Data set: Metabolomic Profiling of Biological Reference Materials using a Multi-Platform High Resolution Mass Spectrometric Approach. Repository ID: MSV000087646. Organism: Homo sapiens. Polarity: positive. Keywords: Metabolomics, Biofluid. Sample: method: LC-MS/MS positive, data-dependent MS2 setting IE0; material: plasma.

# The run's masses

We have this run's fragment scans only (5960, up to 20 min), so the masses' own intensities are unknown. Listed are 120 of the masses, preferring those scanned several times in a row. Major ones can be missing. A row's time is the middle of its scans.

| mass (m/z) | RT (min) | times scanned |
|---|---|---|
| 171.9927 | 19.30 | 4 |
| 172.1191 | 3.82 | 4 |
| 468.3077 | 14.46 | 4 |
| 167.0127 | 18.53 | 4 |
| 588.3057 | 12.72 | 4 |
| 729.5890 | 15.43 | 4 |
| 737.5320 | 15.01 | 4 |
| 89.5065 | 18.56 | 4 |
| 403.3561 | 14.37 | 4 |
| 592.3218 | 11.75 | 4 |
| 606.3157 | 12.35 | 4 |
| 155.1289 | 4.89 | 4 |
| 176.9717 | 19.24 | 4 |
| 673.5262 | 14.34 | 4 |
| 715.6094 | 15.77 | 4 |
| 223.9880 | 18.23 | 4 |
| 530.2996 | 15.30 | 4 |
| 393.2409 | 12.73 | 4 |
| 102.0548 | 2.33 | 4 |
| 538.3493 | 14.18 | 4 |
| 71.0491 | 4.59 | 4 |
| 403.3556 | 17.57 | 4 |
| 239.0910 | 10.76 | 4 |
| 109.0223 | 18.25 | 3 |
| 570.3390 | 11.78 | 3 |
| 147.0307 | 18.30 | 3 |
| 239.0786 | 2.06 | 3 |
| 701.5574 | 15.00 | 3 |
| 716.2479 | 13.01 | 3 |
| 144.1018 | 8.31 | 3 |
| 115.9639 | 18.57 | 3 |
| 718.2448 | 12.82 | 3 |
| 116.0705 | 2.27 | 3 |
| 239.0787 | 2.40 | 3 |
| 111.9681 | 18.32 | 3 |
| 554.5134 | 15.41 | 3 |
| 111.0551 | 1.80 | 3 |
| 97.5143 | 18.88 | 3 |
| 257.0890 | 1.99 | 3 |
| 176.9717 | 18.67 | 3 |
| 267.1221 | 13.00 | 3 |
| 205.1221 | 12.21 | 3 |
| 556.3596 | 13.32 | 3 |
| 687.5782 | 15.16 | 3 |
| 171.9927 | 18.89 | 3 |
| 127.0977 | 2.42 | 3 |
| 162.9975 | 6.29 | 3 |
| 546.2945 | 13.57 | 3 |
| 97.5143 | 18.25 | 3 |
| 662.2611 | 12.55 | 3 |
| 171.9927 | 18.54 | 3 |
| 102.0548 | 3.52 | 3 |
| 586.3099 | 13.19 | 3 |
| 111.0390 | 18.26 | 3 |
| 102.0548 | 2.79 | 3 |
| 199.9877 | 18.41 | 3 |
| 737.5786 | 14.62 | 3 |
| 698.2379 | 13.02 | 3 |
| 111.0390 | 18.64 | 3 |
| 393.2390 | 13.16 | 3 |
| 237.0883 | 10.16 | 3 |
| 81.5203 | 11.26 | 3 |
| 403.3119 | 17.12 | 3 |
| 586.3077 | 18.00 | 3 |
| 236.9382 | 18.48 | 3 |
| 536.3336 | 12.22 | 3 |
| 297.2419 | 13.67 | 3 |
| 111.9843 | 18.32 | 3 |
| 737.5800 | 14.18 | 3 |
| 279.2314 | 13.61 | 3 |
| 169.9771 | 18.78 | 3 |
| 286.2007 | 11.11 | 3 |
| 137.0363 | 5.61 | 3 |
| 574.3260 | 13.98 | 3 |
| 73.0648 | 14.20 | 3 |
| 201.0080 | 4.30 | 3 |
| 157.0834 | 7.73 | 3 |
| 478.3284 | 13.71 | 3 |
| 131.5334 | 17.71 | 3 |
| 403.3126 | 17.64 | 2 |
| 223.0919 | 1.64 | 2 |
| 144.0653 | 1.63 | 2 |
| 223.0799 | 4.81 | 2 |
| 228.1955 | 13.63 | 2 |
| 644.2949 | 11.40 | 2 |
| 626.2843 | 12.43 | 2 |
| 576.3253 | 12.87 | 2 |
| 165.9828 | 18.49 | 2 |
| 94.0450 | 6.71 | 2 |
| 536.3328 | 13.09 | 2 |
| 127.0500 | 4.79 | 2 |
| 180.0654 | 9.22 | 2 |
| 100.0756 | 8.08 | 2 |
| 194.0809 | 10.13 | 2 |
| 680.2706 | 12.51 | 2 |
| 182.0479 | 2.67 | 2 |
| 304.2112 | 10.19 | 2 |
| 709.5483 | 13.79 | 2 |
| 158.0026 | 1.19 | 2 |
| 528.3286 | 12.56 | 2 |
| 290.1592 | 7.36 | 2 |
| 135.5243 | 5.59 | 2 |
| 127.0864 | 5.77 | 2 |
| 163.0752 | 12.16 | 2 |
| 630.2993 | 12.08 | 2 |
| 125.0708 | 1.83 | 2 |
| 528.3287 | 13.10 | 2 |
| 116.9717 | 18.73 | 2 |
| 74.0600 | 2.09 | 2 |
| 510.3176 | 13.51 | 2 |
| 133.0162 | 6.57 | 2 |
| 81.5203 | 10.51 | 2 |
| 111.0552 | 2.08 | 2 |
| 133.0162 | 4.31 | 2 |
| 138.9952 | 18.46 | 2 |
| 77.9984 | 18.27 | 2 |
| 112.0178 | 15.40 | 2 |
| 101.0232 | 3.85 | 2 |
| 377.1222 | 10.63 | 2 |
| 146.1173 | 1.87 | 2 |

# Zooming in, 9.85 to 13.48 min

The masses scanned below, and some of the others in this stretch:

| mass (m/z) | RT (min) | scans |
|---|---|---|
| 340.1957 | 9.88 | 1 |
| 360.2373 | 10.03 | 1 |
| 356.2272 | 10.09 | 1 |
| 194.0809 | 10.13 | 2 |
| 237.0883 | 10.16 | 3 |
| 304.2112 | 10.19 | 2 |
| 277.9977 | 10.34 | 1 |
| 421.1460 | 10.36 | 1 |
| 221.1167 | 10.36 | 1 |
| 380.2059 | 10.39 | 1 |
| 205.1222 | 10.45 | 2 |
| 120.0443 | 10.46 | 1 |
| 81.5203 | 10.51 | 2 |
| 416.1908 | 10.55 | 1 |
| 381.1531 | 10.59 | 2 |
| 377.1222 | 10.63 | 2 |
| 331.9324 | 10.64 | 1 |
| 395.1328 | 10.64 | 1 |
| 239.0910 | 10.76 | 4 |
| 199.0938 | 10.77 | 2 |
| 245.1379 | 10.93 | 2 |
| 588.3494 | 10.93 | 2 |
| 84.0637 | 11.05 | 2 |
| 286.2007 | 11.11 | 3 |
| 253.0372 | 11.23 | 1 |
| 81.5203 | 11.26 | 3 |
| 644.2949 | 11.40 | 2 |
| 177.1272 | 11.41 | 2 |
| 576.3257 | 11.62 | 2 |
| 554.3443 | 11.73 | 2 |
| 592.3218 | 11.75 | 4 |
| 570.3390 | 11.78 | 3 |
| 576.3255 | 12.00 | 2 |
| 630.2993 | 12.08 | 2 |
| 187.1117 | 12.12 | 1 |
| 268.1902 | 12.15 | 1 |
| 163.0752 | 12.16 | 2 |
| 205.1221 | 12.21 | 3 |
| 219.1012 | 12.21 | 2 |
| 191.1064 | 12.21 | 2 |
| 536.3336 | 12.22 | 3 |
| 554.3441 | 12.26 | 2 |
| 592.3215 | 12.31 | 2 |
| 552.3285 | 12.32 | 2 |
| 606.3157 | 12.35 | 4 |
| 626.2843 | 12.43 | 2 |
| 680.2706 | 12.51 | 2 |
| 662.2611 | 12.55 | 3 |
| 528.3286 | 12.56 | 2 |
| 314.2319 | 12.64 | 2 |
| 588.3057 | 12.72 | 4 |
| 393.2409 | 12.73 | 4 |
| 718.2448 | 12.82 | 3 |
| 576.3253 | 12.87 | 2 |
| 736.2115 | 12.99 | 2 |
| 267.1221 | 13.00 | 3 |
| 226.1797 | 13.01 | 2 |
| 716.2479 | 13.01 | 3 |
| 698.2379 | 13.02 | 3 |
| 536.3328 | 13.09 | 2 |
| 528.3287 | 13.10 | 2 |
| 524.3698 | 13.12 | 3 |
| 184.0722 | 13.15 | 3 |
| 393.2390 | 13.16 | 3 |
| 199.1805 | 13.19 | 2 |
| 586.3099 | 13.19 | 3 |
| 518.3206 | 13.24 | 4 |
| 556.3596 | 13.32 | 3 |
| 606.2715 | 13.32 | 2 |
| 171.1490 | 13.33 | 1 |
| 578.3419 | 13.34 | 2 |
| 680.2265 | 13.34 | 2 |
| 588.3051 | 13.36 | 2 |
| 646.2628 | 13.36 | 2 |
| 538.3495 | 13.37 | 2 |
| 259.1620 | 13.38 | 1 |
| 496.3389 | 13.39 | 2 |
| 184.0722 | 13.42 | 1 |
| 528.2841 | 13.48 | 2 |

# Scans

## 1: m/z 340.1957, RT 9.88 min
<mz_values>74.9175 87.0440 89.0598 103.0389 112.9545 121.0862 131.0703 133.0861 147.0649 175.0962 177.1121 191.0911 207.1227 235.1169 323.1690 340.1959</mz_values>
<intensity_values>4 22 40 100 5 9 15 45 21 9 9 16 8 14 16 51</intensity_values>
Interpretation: [M+NH4]+ of C14H26O8; best candidate, uncertain: 1,4,7,10,13,16,19-heptaoxacyclohenicosan-2-one, O=C1COCCOCCOCCOCCOCCOCCO1.
Annotated peaks: 87.0440 C4H7O2+; 89.0598 C4H9O2+; 103.0389 C4H7O3+; 121.0862 C5H13O3+; 131.0703 C6H11O3+; 133.0861 C6H13O3+; 147.0649 C6H11O4+; 175.0962 C8H15O4+; 177.1121 C8H17O4+; 191.0911 C8H15O5+; 207.1227 C9H19O5+; 235.1169 C10H19O6+; 323.1690 C14H27O8+; 340.1959 C14H30NO8+ precursor
Structure candidates for C14H26O8 [M+NH4]+, most likely first: 1,4,7,10,13,16,19-heptaoxacyclohenicosan-2-one, O=C1COCCOCCOCCOCCOCCOCCO1 (64%); none of these (36%)

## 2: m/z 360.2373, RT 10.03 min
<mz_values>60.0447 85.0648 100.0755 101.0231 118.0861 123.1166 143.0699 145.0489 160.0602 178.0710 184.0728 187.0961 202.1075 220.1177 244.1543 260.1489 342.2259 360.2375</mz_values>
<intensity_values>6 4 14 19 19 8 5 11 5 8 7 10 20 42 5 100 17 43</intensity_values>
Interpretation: Likely formula C18H33NO6 ([M+H]+, ion C18H34NO6+).
Annotated peaks: 60.0447 C2H6NO+; 85.0648 C5H9O+; 100.0755 C5H10NO+; 101.0231 C4H5O3+; 118.0861 C5H12NO2+; 123.1166 C9H15+; 143.0699 C7H11O3+; 145.0489 C6H9O4+; 160.0602 C6H10NO4+; 178.0710 C6H12NO5+; 187.0961 C9H15O4+; 202.1075 C9H16NO4+; 220.1177 C9H18NO5+; 244.1543 C12H22NO4+; 260.1489 C12H22NO5+; 360.2375 C18H34NO6+ precursor

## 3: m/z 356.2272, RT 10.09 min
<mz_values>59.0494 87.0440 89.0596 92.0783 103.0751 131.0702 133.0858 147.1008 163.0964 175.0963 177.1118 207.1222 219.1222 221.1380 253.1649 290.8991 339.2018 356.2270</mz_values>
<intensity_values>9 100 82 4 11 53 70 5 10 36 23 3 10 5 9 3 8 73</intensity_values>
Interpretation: Likely formula C15H30O8 ([M+NH4]+, ion C15H34NO8+).
Annotated peaks: 59.0494 C3H7O+; 87.0440 C4H7O2+; 89.0596 C4H9O2+; 103.0751 C5H11O2+; 131.0702 C6H11O3+; 133.0858 C6H13O3+; 147.1008 C7H15O3+; 163.0964 C7H15O4+; 175.0963 C8H15O4+; 177.1118 C8H17O4+; 221.1380 C10H21O5+; 253.1649 C11H25O6+; 339.2018 C15H31O8+; 356.2270 C15H34NO8+ precursor
Structure candidates for C15H30O8 [M+NH4]+, most likely first: COCCOCCOCCOCCOCCOCCC(=O)OC (40%); COCCOCCOCCOCCOCCOCCOCC=O (4%); none of these (56%)

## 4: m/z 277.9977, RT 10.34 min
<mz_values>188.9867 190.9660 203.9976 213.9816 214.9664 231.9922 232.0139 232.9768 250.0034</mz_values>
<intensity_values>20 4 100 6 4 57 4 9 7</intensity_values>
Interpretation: Likely formula C10H9Cl2NO4 ([M+H]+, ion C10H10Cl2NO4+).
Annotated peaks: 188.9867 C8H7Cl2O+; 190.9660 C7H5Cl2O2+; 203.9976 C8H8Cl2NO+; 213.9816 C9H6Cl2NO+; 214.9664 C9H5Cl2O2+; 231.9922 C9H8Cl2NO2+; 232.9768 C9H7Cl2O3+; 250.0034 C9H10Cl2NO3+
Structure candidates for C10H9Cl2NO4 [M+H]+, most likely first: O=CNC(Cc1cc(Cl)c(O)c(Cl)c1)C(=O)O (in silico) (21%); none of these (79%)

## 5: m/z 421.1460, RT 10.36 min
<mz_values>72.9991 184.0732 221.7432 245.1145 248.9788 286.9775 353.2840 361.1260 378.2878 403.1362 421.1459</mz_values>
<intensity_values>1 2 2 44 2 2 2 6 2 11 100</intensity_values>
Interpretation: The ion is C19H26NaO9+.
Annotated peaks: 245.1145 C13H18NaO3+; 361.1260 C17H22NaO7+; 403.1362 C19H24NaO8+; 421.1459 C19H26NaO9+ precursor

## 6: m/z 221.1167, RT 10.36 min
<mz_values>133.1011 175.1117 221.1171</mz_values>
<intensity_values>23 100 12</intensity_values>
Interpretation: Likely formula C13H16O3 ([M+H]+, ion C13H17O3+).
Annotated peaks: 133.1011 C10H13+; 175.1117 C12H15O+; 221.1171 C13H17O3+ precursor
Structure candidates for C13H16O3 [M+H]+, most likely first: 2-(3-acetyl-2,4,6-trimethylphenyl)acetic acid, CC(=O)c1c(C)cc(C)c(CC(=O)O)c1C (15%); none of these (85%)

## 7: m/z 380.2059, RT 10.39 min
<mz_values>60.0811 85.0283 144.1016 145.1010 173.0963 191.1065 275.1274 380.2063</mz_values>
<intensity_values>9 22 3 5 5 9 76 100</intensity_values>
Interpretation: The ion is C20H30NO6+. Likely class: Fatty Acyls.
Annotated peaks: 60.0811 C3H10N+; 85.0283 C4H5O2+; 145.1010 C11H13+; 173.0963 C12H13O+; 191.1065 C12H15O2+; 275.1274 C16H19O4+; 380.2063 C20H30NO6+ precursor

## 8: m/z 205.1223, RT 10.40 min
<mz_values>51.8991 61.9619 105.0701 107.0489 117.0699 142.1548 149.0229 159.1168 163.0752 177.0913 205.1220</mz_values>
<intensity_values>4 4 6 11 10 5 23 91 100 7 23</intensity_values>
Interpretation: [M+H-H2O]+ of C13H18O3; probably 2-Hydroxyibuprofen, CC(C(=O)O)c1ccc(CC(C)(C)O)cc1 or a near isomer. Likely class: Phenylpropanoic acids.
Annotated peaks: 105.0701 C8H9+; 107.0489 C7H7O+; 117.0699 C9H9+; 159.1168 C12H15+; 163.0752 C10H11O2+; 177.0913 C11H13O2+; 205.1220 C13H17O2+ precursor
Structure candidates for C13H18O3 [M+H-H2O]+, most likely first: 2-Hydroxyibuprofen, CC(C(=O)O)c1ccc(CC(C)(C)O)cc1 (45%); 1-Hydroxyibuprofen, CC(C(=O)O)c1ccc(C(O)C(C)C)cc1 (3%); none of these (52%)

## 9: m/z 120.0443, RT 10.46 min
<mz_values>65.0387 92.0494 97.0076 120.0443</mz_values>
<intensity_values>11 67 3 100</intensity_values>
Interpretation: The ion is C7H6NO+.
Annotated peaks: 65.0387 C5H5+; 92.0494 C6H6N+; 120.0443 C7H6NO+ precursor

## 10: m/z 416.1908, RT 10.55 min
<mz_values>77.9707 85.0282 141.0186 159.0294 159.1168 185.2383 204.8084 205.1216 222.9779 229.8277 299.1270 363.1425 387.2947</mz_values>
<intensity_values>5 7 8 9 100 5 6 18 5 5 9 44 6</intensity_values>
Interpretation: Likely formula C19H26O9 ([M+NH4]+, ion C19H30NO9+).
Annotated peaks: 85.0282 C4H5O2+; 141.0186 C6H5O4+; 159.0294 C6H7O5+; 159.1168 C12H15+; 205.1216 C13H17O2+; 299.1270 C18H19O4+; 363.1425 C19H23O7+

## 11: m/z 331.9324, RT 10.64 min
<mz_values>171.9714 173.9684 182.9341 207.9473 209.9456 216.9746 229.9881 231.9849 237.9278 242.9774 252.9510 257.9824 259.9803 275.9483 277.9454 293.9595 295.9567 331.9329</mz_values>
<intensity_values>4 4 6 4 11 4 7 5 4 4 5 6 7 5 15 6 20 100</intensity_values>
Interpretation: Reads as inorganic or metal-containing ion.

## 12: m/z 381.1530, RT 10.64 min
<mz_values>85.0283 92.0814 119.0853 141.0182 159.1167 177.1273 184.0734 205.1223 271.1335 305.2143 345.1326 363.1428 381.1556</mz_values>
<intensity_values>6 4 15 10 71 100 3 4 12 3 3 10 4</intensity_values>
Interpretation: The ion is C19H25O8+.
Annotated peaks: 85.0283 C4H5O2+; 119.0853 C9H11+; 141.0182 C6H5O4+; 159.1167 C12H15+; 177.1273 C12H17O+; 271.1335 C17H19O3+; 363.1428 C19H23O7+; 381.1556 C19H25O8+ precursor

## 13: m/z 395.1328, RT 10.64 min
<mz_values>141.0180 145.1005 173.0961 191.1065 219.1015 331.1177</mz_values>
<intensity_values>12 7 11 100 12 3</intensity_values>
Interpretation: The ion is C19H23O9+.
Annotated peaks: 141.0180 C6H5O4+; 145.1005 C11H13+; 173.0961 C12H13O+; 191.1065 C12H15O2+; 219.1015 C13H15O3+

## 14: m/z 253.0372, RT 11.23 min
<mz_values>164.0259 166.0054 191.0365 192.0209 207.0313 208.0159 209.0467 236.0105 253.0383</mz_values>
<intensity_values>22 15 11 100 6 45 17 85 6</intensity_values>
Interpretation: Likely formula C11H9ClN2O3 ([M+H]+, ion C11H10ClN2O3+).
Annotated peaks: 164.0259 C9H7ClN+; 166.0054 C8H5ClNO+; 191.0365 C10H8ClN2+; 192.0209 C10H7ClNO+; 207.0313 C10H8ClN2O+; 208.0159 C10H7ClNO2+; 209.0467 C10H10ClN2O+; 236.0105 C11H7ClNO3+; 253.0383 C11H10ClN2O3+ precursor

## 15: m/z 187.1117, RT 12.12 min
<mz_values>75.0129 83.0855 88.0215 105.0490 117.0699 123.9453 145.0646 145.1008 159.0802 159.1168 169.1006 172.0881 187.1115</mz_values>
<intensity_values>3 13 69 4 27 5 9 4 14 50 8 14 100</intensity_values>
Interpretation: The ion is C13H15O+.
Annotated peaks: 83.0855 C6H11+; 117.0699 C9H9+; 145.0646 C10H9O+; 145.1008 C11H13+; 159.0802 C11H11O+; 159.1168 C12H15+; 169.1006 C13H13+; 172.0881 C12H12O+•; 187.1115 C13H15O+ precursor

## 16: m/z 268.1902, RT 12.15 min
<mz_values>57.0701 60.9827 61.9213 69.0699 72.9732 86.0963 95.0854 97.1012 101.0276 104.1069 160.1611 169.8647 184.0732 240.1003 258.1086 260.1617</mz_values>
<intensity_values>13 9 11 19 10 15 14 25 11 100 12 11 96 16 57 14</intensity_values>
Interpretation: By mass alone: 104.1069 C5H14NO+, 97.1012 C7H13+, 95.0854 C7H11+, 86.0963 C5H12N+, 69.0699 C5H9+, 57.0701 C4H9+. Commonly read as 104.1069 (choline), though other structures fit.

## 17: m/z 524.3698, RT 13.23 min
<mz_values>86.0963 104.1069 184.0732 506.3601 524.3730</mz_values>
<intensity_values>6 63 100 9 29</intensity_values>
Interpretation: Fragments are those of a lysophosphatidylcholine. Mass fits LPC 18:0, C26H54NO7P, as [M+H]+.
Annotated peaks: 86.0963 C5H12N+; 104.1069 C5H14NO+; 184.0732 C5H15NO4P+; 506.3601 C26H53NO6P+; 524.3730 C26H55NO7P+ precursor

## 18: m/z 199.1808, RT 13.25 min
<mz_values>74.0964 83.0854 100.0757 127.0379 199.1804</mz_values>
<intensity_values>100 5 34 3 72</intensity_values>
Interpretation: Likely formula C11H22N2O ([M+H]+, ion C11H23N2O+). Likely class: Organic carbonic acids and derivatives.
Annotated peaks: 74.0964 C4H12N+; 83.0854 C6H11+; 100.0757 C5H10NO+; 199.1804 C11H23N2O+ precursor
Structure candidates for C11H22N2O [M+H]+, most likely first: 3-cyclohexyl-1,1-diethylurea, CCN(CC)C(=O)NC1CCCCC1 (20%); none of these (80%)

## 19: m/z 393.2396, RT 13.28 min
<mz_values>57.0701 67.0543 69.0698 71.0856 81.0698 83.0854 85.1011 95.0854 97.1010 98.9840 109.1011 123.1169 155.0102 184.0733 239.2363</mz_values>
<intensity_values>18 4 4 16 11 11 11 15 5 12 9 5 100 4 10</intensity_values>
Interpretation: The ion is C19H38O6P+.
Annotated peaks: 57.0701 C4H9+; 69.0698 C5H9+; 71.0856 C5H11+; 81.0698 C6H9+; 83.0854 C6H11+; 85.1011 C6H13+; 95.0854 C7H11+; 97.1010 C7H13+; 98.9840 H4O4P+; 109.1011 C8H13+; 123.1169 C9H15+; 155.0102 C3H8O5P+; 239.2363 C16H31O+

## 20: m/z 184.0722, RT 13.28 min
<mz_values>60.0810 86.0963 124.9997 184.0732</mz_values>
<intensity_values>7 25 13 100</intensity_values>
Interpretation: [M]+ of C5H15NO4P: Phosphocholine, C[N+](C)(C)CCOP(=O)([O-])O.
Annotated peaks: 60.0810 C3H10N+ protonated trimethylamine; 86.0963 C5H12N+; 124.9997 C2H6O4P+; 184.0732 C5H15NO4P+ precursor
Structure candidates for C5H14NO4P [M]+, most likely first: Phosphocholine, C[N+](C)(C)CCOP(=O)([O-])O (97%); none of these (3%)

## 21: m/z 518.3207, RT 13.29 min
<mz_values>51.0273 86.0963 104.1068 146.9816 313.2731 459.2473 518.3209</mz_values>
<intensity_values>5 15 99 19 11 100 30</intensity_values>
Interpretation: C24H50NO7P, seen as [M+Na]+: LPC 16:0. Branching and the place of the chain on the backbone are not determined. Belongs to lysophosphatidylcholine.
Annotated peaks: 86.0963 C5H12N+; 104.1068 C5H14NO+; 146.9816 C2H5NaO4P+; 313.2731 C19H37O3+; 459.2473 C21H41NaO7P+; 518.3209 C24H50NNaO7P+ precursor

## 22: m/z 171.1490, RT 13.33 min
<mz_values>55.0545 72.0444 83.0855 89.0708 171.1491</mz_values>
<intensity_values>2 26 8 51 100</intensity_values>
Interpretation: Likely formula C9H18N2O ([M+H]+, ion C9H19N2O+).
Annotated peaks: 72.0444 C3H6NO+; 83.0855 C6H11+; 89.0708 C3H9N2O+; 171.1491 C9H19N2O+ precursor
Structure candidates for C9H18N2O [M+H]+, most likely first: 3-Cyclohexyl-1,1-dimethylurea, CN(C)C(=O)NC1CCCCC1 (28%); none of these (72%)

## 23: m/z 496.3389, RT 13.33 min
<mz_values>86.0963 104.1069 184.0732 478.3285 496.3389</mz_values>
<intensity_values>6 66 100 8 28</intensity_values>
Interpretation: Fragments are those of a lysophosphatidylcholine. Mass fits LPC 16:0, C24H50NO7P, as [M+H]+.
Annotated peaks: 86.0963 C5H12N+; 104.1069 C5H14NO+; 184.0732 C5H15NO4P+; 478.3285 C24H49NO6P+; 496.3389 C24H51NO7P+ precursor

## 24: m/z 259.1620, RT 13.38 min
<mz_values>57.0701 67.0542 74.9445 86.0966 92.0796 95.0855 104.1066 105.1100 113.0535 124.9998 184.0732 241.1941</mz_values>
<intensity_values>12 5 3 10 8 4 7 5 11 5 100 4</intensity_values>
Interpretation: By mass alone: 104.1066 C5H14NO+, 86.0966 C5H12N+, 57.0701 C4H9+.

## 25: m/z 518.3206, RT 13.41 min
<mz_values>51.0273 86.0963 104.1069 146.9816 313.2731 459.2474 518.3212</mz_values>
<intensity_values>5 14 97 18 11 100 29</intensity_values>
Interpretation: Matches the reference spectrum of LPC 16:0: C24H50NO7P, ion [M+Na]+. Belongs to lysophosphatidylcholine.
Annotated peaks: 86.0963 C5H12N+; 104.1069 C5H14NO+; 146.9816 C2H5NaO4P+; 313.2731 C19H37O3+; 459.2474 C21H41NaO7P+; 518.3212 C24H50NNaO7P+ precursor

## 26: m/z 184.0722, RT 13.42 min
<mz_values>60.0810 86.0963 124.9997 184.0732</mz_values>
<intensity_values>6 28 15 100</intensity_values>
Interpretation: The ion is C5H15NO4P+. May be an in-source fragment.
Annotated peaks: 60.0810 C3H10N+; 86.0963 C5H12N+; 124.9997 C2H6O4P+; 184.0732 C5H15NO4P+ precursor

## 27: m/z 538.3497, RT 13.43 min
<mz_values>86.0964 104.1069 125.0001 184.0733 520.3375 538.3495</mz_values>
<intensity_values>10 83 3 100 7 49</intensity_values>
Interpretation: Lipid LPC 18:1;O (C26H52NO8P, [M+H]+); chains and positions are not fixed.
Annotated peaks: 86.0964 C5H12N+; 104.1069 C5H14NO+; 184.0733 C5H15NO4P+; 520.3375 C26H51NO7P+; 538.3495 C26H53NO8P+ precursor

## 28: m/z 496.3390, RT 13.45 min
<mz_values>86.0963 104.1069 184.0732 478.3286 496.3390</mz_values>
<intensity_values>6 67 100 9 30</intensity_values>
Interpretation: LPC 16:0, C24H50NO7P, [M+H]+; lysophosphatidylcholine by its class-specific fragments. The spectrum gives chain length, not branching or attachment site.
Annotated peaks: 86.0963 C5H12N+; 104.1069 C5H14NO+; 184.0732 C5H15NO4P+; 478.3286 C24H49NO6P+; 496.3390 C24H51NO7P+ precursor

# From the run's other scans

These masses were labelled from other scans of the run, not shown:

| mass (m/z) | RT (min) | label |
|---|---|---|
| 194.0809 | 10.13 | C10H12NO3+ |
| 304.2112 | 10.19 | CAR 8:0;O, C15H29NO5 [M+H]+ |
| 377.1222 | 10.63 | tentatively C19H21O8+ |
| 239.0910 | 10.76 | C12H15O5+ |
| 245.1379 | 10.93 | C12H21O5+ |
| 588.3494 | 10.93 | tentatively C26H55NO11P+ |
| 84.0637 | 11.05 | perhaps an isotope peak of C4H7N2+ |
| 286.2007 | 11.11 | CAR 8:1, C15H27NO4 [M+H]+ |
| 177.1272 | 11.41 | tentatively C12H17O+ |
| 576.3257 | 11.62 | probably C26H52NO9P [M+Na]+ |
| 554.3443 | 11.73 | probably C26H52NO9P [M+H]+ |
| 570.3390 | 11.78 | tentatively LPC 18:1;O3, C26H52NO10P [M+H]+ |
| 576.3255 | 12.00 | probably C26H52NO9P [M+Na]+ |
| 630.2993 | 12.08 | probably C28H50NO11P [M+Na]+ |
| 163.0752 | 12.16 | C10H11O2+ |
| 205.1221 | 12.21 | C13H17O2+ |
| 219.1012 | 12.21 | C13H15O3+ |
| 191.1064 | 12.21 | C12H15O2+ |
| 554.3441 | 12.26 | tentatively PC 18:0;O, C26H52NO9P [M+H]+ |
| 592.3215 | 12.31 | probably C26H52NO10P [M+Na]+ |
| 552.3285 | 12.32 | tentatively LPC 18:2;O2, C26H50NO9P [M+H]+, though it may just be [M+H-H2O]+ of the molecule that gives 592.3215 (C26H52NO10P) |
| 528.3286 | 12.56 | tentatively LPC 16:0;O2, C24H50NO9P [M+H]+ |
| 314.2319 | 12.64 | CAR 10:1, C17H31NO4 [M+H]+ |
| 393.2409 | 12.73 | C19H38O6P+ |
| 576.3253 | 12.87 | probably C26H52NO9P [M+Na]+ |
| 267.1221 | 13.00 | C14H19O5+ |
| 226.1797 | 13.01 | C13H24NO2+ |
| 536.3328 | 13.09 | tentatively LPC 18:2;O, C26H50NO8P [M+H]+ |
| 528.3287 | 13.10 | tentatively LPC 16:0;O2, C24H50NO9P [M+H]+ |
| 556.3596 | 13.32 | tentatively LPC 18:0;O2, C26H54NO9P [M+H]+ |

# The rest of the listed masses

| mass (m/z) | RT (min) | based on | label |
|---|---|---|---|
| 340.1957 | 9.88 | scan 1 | tentatively 1,4,7,10,13,16,19-heptaoxacyclohenicosan-2-one, C14H26O8 [M+NH4]+, usually a lab contaminant |
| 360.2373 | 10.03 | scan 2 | probably C18H33NO6 [M+H]+ |
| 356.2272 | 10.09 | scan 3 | probably C15H30O8 [M+NH4]+ |
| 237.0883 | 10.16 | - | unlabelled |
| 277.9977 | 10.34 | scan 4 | probably C10H9Cl2NO4 [M+H]+ |
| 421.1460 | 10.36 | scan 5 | C19H26NaO9+ |
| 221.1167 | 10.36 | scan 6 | probably C13H16O3 [M+H]+ |
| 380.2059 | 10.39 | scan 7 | C20H30NO6+ |
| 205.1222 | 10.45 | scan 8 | likely 2-Hydroxyibuprofen or an isomer, C13H18O3 [M+H-H2O]+ |
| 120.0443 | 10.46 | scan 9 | C7H6NO+ |
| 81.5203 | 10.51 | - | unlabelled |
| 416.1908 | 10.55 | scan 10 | probably C19H26O9 [M+NH4]+ |
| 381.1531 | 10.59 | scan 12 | C19H25O8+ |
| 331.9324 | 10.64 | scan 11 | probably an inorganic or metal-containing ion |
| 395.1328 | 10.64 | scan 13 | C19H23O9+ |
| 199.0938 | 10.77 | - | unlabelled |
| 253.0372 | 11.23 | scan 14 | probably C11H9ClN2O3 [M+H]+ |
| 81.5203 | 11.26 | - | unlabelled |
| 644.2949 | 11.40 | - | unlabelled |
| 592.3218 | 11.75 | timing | probably [M+Na]+ of the molecule that gives 570.3390 (tentatively LPC 18:1;O3) |
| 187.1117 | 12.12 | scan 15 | C13H15O+ |
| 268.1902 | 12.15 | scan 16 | unlabelled |
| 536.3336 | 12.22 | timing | probably [M+H-H2O]+ of the molecule that gives 554.3441 (tentatively PC 18:0;O) |
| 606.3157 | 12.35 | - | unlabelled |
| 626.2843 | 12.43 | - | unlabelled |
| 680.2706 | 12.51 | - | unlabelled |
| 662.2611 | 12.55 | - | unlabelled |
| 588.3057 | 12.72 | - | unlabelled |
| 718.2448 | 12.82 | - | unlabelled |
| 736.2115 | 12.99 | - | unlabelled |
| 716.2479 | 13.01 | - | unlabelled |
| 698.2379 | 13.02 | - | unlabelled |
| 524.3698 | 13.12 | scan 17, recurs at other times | LPC 18:0, C26H54NO7P [M+H]+ (perhaps background, or a peak's tail) |
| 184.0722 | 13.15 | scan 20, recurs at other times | Phosphocholine, C5H15NO4P [M]+ (perhaps background, or a peak's tail) |
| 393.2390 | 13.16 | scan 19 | C19H38O6P+ |
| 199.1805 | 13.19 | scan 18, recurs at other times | probably C11H22N2O [M+H]+ (perhaps background, or a peak's tail) |
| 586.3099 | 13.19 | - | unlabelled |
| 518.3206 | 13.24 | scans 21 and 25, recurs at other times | putatively LPC 16:0, C24H50NO7P [M+Na]+ (perhaps background, or a peak's tail) |
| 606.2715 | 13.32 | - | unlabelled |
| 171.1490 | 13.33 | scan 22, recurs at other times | probably C9H18N2O [M+H]+ (perhaps background, or a peak's tail) |
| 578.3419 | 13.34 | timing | probably [M+Na]+ of the molecule that gives 556.3596 (tentatively LPC 18:0;O2) |
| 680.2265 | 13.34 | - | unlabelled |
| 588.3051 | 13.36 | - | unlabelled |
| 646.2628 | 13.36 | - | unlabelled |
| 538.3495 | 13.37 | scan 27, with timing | LPC 18:1;O, C26H52NO8P [M+H]+, though it may just be [M+H-H2O]+ of the molecule that gives 556.3596 (tentatively LPC 18:0;O2) |
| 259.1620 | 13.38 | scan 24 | unlabelled |
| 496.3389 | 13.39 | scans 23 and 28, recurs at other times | LPC 16:0, C24H50NO7P [M+H]+ (perhaps background, or a peak's tail) |
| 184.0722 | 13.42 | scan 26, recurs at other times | C5H15NO4P+ (perhaps background, or a peak's tail) |
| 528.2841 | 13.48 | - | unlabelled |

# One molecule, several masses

- At 11.78 min, 2 masses probably come from one molecule, tentatively LPC 18:1;O3 (C26H52NO10P): 570.3390 [M+H]+ and 592.3218 [M+Na]+.
- At 12.26 min, 2 masses probably come from one molecule, tentatively PC 18:0;O (C26H52NO9P): 554.3441 [M+H]+ and 536.3336 [M+H-H2O]+.
- At 13.32 min, 2 masses probably come from one molecule, tentatively LPC 18:0;O2 (C26H54NO9P): 556.3596 [M+H]+ and 578.3419 [M+Na]+.